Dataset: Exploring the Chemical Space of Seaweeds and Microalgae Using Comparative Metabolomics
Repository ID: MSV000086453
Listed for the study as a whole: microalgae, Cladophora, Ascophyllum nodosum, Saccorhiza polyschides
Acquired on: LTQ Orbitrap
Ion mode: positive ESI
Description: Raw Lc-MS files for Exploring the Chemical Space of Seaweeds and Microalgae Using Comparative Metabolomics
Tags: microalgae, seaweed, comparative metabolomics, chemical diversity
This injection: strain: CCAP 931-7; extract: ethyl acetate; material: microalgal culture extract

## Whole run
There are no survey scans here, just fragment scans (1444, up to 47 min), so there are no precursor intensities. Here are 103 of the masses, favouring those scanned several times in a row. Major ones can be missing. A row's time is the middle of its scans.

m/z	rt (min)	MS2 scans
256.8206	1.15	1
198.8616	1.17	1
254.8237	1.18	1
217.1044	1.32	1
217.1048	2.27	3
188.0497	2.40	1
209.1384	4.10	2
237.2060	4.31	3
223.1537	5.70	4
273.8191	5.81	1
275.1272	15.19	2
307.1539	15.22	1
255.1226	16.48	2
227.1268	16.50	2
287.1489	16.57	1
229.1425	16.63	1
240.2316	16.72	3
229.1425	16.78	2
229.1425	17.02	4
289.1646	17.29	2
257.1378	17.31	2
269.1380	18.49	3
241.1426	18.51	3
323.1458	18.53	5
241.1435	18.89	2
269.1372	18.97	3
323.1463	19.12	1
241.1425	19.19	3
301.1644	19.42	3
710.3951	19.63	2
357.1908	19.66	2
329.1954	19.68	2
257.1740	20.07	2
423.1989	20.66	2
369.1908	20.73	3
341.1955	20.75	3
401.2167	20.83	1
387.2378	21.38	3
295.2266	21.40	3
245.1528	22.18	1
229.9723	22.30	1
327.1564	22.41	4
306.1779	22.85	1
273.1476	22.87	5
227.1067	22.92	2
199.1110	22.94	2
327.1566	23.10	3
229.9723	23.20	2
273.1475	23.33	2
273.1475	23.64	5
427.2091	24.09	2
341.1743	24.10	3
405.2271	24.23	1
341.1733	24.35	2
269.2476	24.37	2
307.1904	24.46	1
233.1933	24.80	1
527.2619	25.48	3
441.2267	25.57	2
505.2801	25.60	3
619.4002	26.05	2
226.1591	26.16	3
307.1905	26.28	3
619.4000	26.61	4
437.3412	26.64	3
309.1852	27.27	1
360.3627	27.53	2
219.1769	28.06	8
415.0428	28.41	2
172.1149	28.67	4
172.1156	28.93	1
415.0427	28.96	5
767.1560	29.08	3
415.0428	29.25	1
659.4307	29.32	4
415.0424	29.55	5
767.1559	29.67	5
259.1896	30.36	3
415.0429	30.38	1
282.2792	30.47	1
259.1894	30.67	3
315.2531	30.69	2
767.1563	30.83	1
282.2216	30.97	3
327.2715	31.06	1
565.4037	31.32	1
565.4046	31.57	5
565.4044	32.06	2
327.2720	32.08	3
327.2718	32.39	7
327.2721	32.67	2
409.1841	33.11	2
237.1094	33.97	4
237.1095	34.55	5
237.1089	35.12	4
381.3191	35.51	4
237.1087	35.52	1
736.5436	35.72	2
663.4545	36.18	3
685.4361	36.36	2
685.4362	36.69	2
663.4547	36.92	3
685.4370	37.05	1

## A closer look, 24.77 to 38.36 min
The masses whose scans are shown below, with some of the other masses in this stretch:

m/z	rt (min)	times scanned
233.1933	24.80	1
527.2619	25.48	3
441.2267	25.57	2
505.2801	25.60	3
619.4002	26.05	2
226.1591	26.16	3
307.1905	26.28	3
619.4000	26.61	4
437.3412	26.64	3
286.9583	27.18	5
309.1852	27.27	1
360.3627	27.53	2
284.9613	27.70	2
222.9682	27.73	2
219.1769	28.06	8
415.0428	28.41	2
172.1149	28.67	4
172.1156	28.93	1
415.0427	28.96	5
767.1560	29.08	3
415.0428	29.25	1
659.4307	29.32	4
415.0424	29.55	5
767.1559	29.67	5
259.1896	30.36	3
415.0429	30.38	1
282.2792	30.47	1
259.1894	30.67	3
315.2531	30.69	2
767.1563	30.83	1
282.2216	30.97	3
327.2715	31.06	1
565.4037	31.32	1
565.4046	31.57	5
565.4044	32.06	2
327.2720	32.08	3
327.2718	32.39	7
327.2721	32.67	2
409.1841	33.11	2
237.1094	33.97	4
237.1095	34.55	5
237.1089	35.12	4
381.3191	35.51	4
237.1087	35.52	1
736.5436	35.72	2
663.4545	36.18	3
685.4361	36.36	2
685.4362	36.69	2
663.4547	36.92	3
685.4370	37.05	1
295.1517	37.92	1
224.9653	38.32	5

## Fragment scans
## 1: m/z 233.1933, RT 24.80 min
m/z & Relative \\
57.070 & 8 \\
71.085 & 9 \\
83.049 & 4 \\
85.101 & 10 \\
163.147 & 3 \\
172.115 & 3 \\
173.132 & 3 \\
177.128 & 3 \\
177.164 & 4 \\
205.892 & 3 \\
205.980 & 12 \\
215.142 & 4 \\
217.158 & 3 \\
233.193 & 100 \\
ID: Best ion formula, uncertain: C13H29OS+. This spectrum alone may not be enough to confirm it.

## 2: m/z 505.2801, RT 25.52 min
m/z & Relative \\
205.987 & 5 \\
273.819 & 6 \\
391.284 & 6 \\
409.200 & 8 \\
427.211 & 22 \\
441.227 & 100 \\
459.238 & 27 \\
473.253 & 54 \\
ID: Ion C28H41O8+, likely [M+H]+ of C28H40O8; structure open. Estimated probability 0.73.
Assigned peaks: 391.284 = C24H39O4+ (loss of C4H2O4) | 409.200 = C25H29O5+ | 427.211 = C25H31O6+ | 441.227 = C26H33O6+ | 459.238 = C26H35O7+ (loss of C2H6O) | 473.253 = C27H37O7+ (loss of CH4O)

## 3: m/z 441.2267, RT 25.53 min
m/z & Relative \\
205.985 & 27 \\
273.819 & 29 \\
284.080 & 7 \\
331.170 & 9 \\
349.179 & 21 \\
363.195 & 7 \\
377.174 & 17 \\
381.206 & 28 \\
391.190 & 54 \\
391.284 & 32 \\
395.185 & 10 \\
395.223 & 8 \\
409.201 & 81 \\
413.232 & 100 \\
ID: Mass differences fit CO to 413.232, CH4O to 409.201, C2H6O to 395.185, C2H4O2 to 381.206.

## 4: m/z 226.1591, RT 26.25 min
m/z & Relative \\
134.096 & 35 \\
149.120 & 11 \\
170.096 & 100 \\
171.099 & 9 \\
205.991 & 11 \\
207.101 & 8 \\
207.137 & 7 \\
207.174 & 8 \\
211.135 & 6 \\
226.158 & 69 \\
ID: The ion is C16H20N+. Estimated probability 1.00.
Assigned peaks: 134.096 = C9H12N+ (loss of C7H8) | 149.120 = C10H15N+• | 170.096 = C12H12N+ (loss of C4H8) | 226.158 = precursor

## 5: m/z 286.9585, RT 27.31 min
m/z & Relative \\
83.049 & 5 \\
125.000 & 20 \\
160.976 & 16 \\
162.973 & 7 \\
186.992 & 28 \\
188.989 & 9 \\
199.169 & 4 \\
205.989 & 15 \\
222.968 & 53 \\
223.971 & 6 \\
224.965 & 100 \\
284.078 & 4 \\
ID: Likely inorganic or metal-containing ion. Estimated probability 0.80.

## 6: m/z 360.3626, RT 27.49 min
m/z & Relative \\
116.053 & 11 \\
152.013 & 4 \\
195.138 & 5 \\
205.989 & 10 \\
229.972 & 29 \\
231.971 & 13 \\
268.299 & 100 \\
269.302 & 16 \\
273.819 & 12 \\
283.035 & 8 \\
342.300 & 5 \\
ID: [M]+ of C25H46N; probably Cetalkonium, CCCCCCCCCCCCCCCC[N+](C)(C)Cc1ccccc1 or a near isomer. Estimated probability 0.80.
Assigned peaks: 268.299 = C18H38N+ (loss of C7H8)

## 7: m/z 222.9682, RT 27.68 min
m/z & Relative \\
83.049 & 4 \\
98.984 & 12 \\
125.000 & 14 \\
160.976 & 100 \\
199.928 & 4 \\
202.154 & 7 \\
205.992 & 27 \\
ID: The ion is C4H10Cl2O4P+. Possibly formed in the source. Estimated probability 0.95.

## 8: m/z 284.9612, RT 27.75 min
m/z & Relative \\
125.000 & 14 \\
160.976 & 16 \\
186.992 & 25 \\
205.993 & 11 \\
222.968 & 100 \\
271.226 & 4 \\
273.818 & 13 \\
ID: Tentatively Tris(2-chloroethyl) phosphate, O=P(OCCCl)(OCCCl)OCCCl or a related isomer (C6H12Cl3O4P, [M+H]+). Estimated probability 0.54.
Ranked candidates for C6H12Cl3O4P [M+H]+: Tris(2-chloroethyl) phosphate, O=P(OCCCl)(OCCCl)OCCCl (0.41) | none of these (0.59)

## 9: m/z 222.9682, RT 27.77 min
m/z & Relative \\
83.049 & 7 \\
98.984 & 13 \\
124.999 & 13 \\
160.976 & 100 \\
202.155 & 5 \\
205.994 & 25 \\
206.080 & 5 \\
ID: The ion is C4H10Cl2O4P+. Possibly formed in the source. Estimated probability 0.95.

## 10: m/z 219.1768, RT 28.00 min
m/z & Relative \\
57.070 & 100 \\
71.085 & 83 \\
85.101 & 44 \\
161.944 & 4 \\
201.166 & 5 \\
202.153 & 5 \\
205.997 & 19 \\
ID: Fragments with one fitting formula: 85.101 C6H13+, 71.085 C5H11+, 57.070 C4H9+.

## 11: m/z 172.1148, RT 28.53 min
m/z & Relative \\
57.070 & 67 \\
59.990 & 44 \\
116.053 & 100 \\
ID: Ion C9H18NS+, likely [M+H]+ of C9H17NS; structure open. Estimated probability 0.79.
Ranked candidates for C9H17NS [M+H]+: CC1=NC(CC(C)C)SC1C (0.13) | none of these (0.87)
Assigned peaks: 57.070 = C4H9+ (loss of C5H9NS) | 59.990 = CH2NS+ (loss of C8H16) | 116.053 = C5H10NS+ (loss of C4H8)

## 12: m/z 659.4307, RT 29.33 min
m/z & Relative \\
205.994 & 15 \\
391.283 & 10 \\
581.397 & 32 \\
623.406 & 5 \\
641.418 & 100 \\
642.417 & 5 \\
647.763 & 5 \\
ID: The ion is C42H59O6+.

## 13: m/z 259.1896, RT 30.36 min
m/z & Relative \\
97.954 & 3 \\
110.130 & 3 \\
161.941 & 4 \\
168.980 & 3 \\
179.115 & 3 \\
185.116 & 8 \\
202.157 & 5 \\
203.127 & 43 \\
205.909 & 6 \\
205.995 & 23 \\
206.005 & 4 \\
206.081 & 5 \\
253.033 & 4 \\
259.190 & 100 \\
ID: Ion C14H27O4+, likely [M+H]+ of C14H26O4; structure open. A better scan would help confirm this. Estimated probability 0.78.
Ranked candidates for C14H26O4 [M+H]+: dibutyladipate, CCCCOC(=O)CCCCC(=O)OCCCC (0.08) | Diisobutyl adipate, CC(C)COC(=O)CCCCC(=O)OCC(C)C (0.04) | 10-butoxy-10-oxodecanoic acid, CCCCOC(=O)CCCCCCCCC(=O)O (in silico) (0.03) | none of these (0.85)
Assigned peaks: 185.116 = C10H17O3+ (loss of C4H10O) | 203.127 = C10H19O4+ (loss of C4H8) | 259.190 = precursor

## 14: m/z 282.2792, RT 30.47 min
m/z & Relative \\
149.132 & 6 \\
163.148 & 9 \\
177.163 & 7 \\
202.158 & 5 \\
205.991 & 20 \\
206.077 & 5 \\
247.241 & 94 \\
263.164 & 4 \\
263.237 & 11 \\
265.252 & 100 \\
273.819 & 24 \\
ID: The ion is C18H36NO+. A better scan would help confirm this. Estimated probability 0.98.
Assigned peaks: 149.132 = C11H17+ | 247.241 = C18H31+ (loss of H2O + NH3) | 265.252 = C18H33O+ (loss of NH3)

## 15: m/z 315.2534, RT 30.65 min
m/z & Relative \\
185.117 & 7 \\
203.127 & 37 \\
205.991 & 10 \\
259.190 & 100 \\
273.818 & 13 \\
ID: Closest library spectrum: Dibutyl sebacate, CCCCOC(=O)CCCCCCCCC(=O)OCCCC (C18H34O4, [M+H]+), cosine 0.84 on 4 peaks; too weak to name it. Candidate ion formulas, none certain: C18H35O4+, score 0.69. The first would be C18H34O4 as [M+H]+. Under C18H35O4+: fragments: 259.190 C14H27O4+, 203.127 C10H19O4+, 185.117 C10H17O3+. Mass differences fit C4H8 to 259.190.

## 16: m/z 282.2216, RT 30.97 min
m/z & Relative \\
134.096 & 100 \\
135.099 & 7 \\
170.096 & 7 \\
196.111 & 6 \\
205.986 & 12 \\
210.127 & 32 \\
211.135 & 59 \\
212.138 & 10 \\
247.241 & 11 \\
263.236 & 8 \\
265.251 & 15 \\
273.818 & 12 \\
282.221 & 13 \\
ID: Ion C20H28N+, likely [M+H]+ of C20H27N; structure open. Estimated probability 0.96.
Ranked candidates for C20H27N [M+H]+: N-phenyl-4-(2,4,4-trimethylpentan-2-yl)aniline, CC(C)(C)CC(C)(C)c1ccc(Nc2ccccc2)cc1 (0.32) | DBDPA, CC(C)(C)c1ccc(Nc2ccc(C(C)(C)C)cc2)cc1 (0.04) | none of these (0.64)
Assigned peaks: 134.096 = C9H12N+ (loss of C11H16) | 170.096 = C12H12N+ (loss of C8H16) | 196.111 = C14H14N+ (loss of C6H14) | 210.127 = C15H16N+ (loss of C5H12) | 211.135 = C15H17N+• | 282.221 = precursor

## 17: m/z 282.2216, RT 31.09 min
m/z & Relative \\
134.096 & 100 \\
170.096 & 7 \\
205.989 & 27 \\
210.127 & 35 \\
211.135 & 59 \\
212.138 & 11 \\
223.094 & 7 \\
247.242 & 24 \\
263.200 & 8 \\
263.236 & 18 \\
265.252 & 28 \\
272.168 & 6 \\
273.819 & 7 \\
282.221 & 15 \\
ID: Ion C20H28N+, likely [M+H]+ of C20H27N; structure open. A better scan would help confirm this. Estimated probability 0.91.
Ranked candidates for C20H27N [M+H]+: N-phenyl-4-(2,4,4-trimethylpentan-2-yl)aniline, CC(C)(C)CC(C)(C)c1ccc(Nc2ccccc2)cc1 (0.23) | DBDPA, CC(C)(C)c1ccc(Nc2ccc(C(C)(C)C)cc2)cc1 (0.15) | 4-(2-methylheptan-2-yl)-N-phenylaniline, CCCCCC(C)(C)c1ccc(Nc2ccccc2)cc1 (0.06) | none of these (0.56)
Assigned peaks: 134.096 = C9H12N+ (loss of C11H16) | 170.096 = C12H12N+ (loss of C8H16) | 210.127 = C15H16N+ (loss of C5H12) | 211.135 = C15H17N+• | 282.221 = precursor

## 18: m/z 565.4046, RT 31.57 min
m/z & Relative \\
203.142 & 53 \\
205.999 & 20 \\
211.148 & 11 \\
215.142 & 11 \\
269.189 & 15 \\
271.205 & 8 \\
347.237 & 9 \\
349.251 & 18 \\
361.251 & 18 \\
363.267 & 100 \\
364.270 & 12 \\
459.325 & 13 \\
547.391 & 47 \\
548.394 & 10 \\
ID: The ion is C40H53O2+.

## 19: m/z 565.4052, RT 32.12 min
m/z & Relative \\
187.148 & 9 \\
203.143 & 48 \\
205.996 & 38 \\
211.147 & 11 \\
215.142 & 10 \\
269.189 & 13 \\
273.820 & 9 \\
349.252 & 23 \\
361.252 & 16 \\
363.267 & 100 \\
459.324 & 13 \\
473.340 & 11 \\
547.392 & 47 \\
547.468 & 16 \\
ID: Tentatively Canthaxanthin (Euglenanone), CC(C=CC=C(C)C=CC1=C(C)C(=O)CCC1(C)C)=CC=CC=C(C)C=CC=C(C)C=CC1=C(C)C(=O)CCC1(C)C or a related isomer (C40H52O2, [M+H]+). Estimated probability 0.65. Class: Prenol lipids.
Ranked candidates for C40H52O2 [M+H]+: Canthaxanthin (Euglenanone), CC(C=CC=C(C)C=CC1=C(C)C(=O)CCC1(C)C)=CC=CC=C(C)C=CC=C(C)C=CC1=C(C)C(=O)CCC1(C)C (0.16) | none of these (0.84)
Assigned peaks: 187.148 = C14H19+ | 203.143 = C14H19O+ | 211.147 = C16H19+ | 269.189 = C19H25O+ | 349.252 = C25H33O+ | 361.252 = C26H33O+ | 363.267 = C26H35O+ | 473.340 = C33H45O2+ (loss of C7H8) | 547.392 = C40H51O+ (loss of H2O)

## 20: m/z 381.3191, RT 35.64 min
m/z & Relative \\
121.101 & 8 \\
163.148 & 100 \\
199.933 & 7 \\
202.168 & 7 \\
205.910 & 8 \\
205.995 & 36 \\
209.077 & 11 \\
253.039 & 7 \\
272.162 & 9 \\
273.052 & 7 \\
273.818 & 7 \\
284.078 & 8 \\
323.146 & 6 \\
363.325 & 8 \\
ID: Fragments with one fitting formula: 163.148 C12H19+, 121.101 C9H13+.

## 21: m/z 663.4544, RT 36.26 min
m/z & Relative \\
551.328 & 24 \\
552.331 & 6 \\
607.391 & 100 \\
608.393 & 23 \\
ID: [M+H]+ of C42H63O4P; probably Tris(2,4-di-tert-butylphenyl)phosphate, CC(C)(C)c1ccc(OP(=O)(Oc2ccc(C(C)(C)C)cc2C(C)(C)C)Oc2ccc(C(C)(C)C)cc2C(C)(C)C)c(C(C)(C)C)c1 or a near isomer. Estimated probability 0.76. Class: Organic phosphoric acids and derivatives.
Ranked candidates for C42H63O4P [M+H]+: Tris(2,4-di-tert-butylphenyl)phosphate, CC(C)(C)c1ccc(OP(=O)(Oc2ccc(C(C)(C)C)cc2C(C)(C)C)Oc2ccc(C(C)(C)C)cc2C(C)(C)C)c(C(C)(C)C)c1 (0.43) | none of these (0.57)
Assigned peaks: 551.328 = C34H48O4P+ (loss of C8H16) | 607.391 = C38H56O4P+ (loss of C4H8)

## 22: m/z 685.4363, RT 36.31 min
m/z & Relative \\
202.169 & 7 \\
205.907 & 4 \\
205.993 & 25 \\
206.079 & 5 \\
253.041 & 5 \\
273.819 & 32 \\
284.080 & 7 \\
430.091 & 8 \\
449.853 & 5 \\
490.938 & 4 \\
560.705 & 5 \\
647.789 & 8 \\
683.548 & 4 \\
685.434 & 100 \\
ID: The ion is C42H63NaO4P+. This ion alone may not settle the call.

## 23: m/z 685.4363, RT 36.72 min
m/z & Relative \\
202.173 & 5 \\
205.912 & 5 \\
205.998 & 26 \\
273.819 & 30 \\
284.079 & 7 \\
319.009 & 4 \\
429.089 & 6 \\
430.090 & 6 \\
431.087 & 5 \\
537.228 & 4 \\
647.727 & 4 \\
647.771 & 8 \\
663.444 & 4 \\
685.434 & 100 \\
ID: Best ion formula, uncertain: C42H63NaO4P+. This ion alone may not settle the call.

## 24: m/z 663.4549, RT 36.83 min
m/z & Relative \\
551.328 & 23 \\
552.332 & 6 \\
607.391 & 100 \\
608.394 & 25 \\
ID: [M+H]+ of C42H63O4P; probably Tris(2,4-di-tert-butylphenyl)phosphate, CC(C)(C)c1ccc(OP(=O)(Oc2ccc(C(C)(C)C)cc2C(C)(C)C)Oc2ccc(C(C)(C)C)cc2C(C)(C)C)c(C(C)(C)C)c1 or a near isomer. Estimated probability 0.82. Class: Organic phosphoric acids and derivatives.
Ranked candidates for C42H63O4P [M+H]+: Tris(2,4-di-tert-butylphenyl)phosphate, CC(C)(C)c1ccc(OP(=O)(Oc2ccc(C(C)(C)C)cc2C(C)(C)C)Oc2ccc(C(C)(C)C)cc2C(C)(C)C)c(C(C)(C)C)c1 (0.43) | none of these (0.57)
Assigned peaks: 551.328 = C34H48O4P+ (loss of C8H16) | 607.391 = C38H56O4P+ (loss of C4H8)

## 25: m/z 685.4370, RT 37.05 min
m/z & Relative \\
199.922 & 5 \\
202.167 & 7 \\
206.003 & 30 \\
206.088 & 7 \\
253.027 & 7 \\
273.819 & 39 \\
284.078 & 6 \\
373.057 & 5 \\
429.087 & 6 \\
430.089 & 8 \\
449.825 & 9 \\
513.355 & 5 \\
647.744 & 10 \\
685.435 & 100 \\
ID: Best ion formula, uncertain: C42H63NaO4P+. This ion alone may not settle the call.

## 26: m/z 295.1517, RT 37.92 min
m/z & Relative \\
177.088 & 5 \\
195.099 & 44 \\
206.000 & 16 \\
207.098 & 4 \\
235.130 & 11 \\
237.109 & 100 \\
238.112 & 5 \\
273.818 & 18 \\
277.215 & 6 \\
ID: Candidate ion formulas, none certain: C12H27N2O2S2+, score 0.17. Mass differences fit C2H4O2 to 235.130.

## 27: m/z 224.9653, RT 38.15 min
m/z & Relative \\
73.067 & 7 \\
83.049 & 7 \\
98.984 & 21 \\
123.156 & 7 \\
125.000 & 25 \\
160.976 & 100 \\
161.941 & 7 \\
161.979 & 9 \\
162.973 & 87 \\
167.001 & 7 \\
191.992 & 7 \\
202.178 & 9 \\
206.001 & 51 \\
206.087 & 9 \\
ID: Likely inorganic or metal-containing ion. Estimated probability 0.80.

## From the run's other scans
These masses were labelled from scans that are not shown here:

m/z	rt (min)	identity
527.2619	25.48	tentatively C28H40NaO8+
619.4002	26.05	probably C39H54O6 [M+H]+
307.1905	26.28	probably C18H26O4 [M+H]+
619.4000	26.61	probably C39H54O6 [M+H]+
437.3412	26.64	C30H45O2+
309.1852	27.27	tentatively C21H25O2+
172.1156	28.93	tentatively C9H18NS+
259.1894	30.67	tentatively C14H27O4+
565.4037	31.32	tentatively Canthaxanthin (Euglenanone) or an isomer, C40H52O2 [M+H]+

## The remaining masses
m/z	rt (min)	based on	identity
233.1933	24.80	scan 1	tentatively C13H29OS+
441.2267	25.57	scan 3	not assigned
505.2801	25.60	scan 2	probably C28H40O8 [M+H]+
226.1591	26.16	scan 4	C16H20N+
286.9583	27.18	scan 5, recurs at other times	probably an inorganic or metal-containing ion (perhaps background, or a peak's tail)
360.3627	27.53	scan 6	likely Cetalkonium or an isomer, C25H46N [M]+, usually a lab contaminant
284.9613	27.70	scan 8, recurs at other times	tentatively Tris(2-chloroethyl) phosphate or an isomer, C6H12Cl3O4P [M+H]+, usually a lab contaminant (perhaps background, or a peak's tail)
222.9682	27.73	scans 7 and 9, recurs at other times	probably C4H10Cl2O4P+ (perhaps background, or a peak's tail)
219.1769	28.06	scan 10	not assigned
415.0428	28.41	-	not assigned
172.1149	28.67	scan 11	probably C9H17NS [M+H]+
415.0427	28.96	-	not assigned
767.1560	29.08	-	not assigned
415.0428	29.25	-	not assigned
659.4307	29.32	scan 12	probably C42H59O6+
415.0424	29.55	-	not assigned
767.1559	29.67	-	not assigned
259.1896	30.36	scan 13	probably C14H26O4 [M+H]+
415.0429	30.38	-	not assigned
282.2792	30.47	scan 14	probably C18H36NO+
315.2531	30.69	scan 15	not assigned
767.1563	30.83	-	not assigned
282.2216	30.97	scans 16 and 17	probably C20H27N [M+H]+
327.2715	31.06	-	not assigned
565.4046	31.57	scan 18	probably C40H53O2+
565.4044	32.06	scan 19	tentatively Canthaxanthin (Euglenanone) or an isomer, C40H52O2 [M+H]+
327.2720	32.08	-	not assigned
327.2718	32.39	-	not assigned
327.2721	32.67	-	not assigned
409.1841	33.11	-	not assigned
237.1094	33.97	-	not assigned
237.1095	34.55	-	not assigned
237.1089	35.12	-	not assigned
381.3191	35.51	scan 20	not assigned
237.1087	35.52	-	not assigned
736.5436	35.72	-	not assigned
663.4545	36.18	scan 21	likely Tris(2,4-di-tert-butylphenyl)phosphate or an isomer, C42H63O4P [M+H]+, usually a lab contaminant
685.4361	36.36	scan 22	probably C42H63NaO4P+
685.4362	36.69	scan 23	tentatively C42H63NaO4P+
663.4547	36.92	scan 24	likely Tris(2,4-di-tert-butylphenyl)phosphate or an isomer, C42H63O4P [M+H]+, usually a lab contaminant
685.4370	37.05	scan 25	tentatively C42H63NaO4P+
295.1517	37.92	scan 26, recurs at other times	not assigned (perhaps background, or a peak's tail)
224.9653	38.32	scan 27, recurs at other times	probably an inorganic or metal-containing ion (perhaps background, or a peak's tail)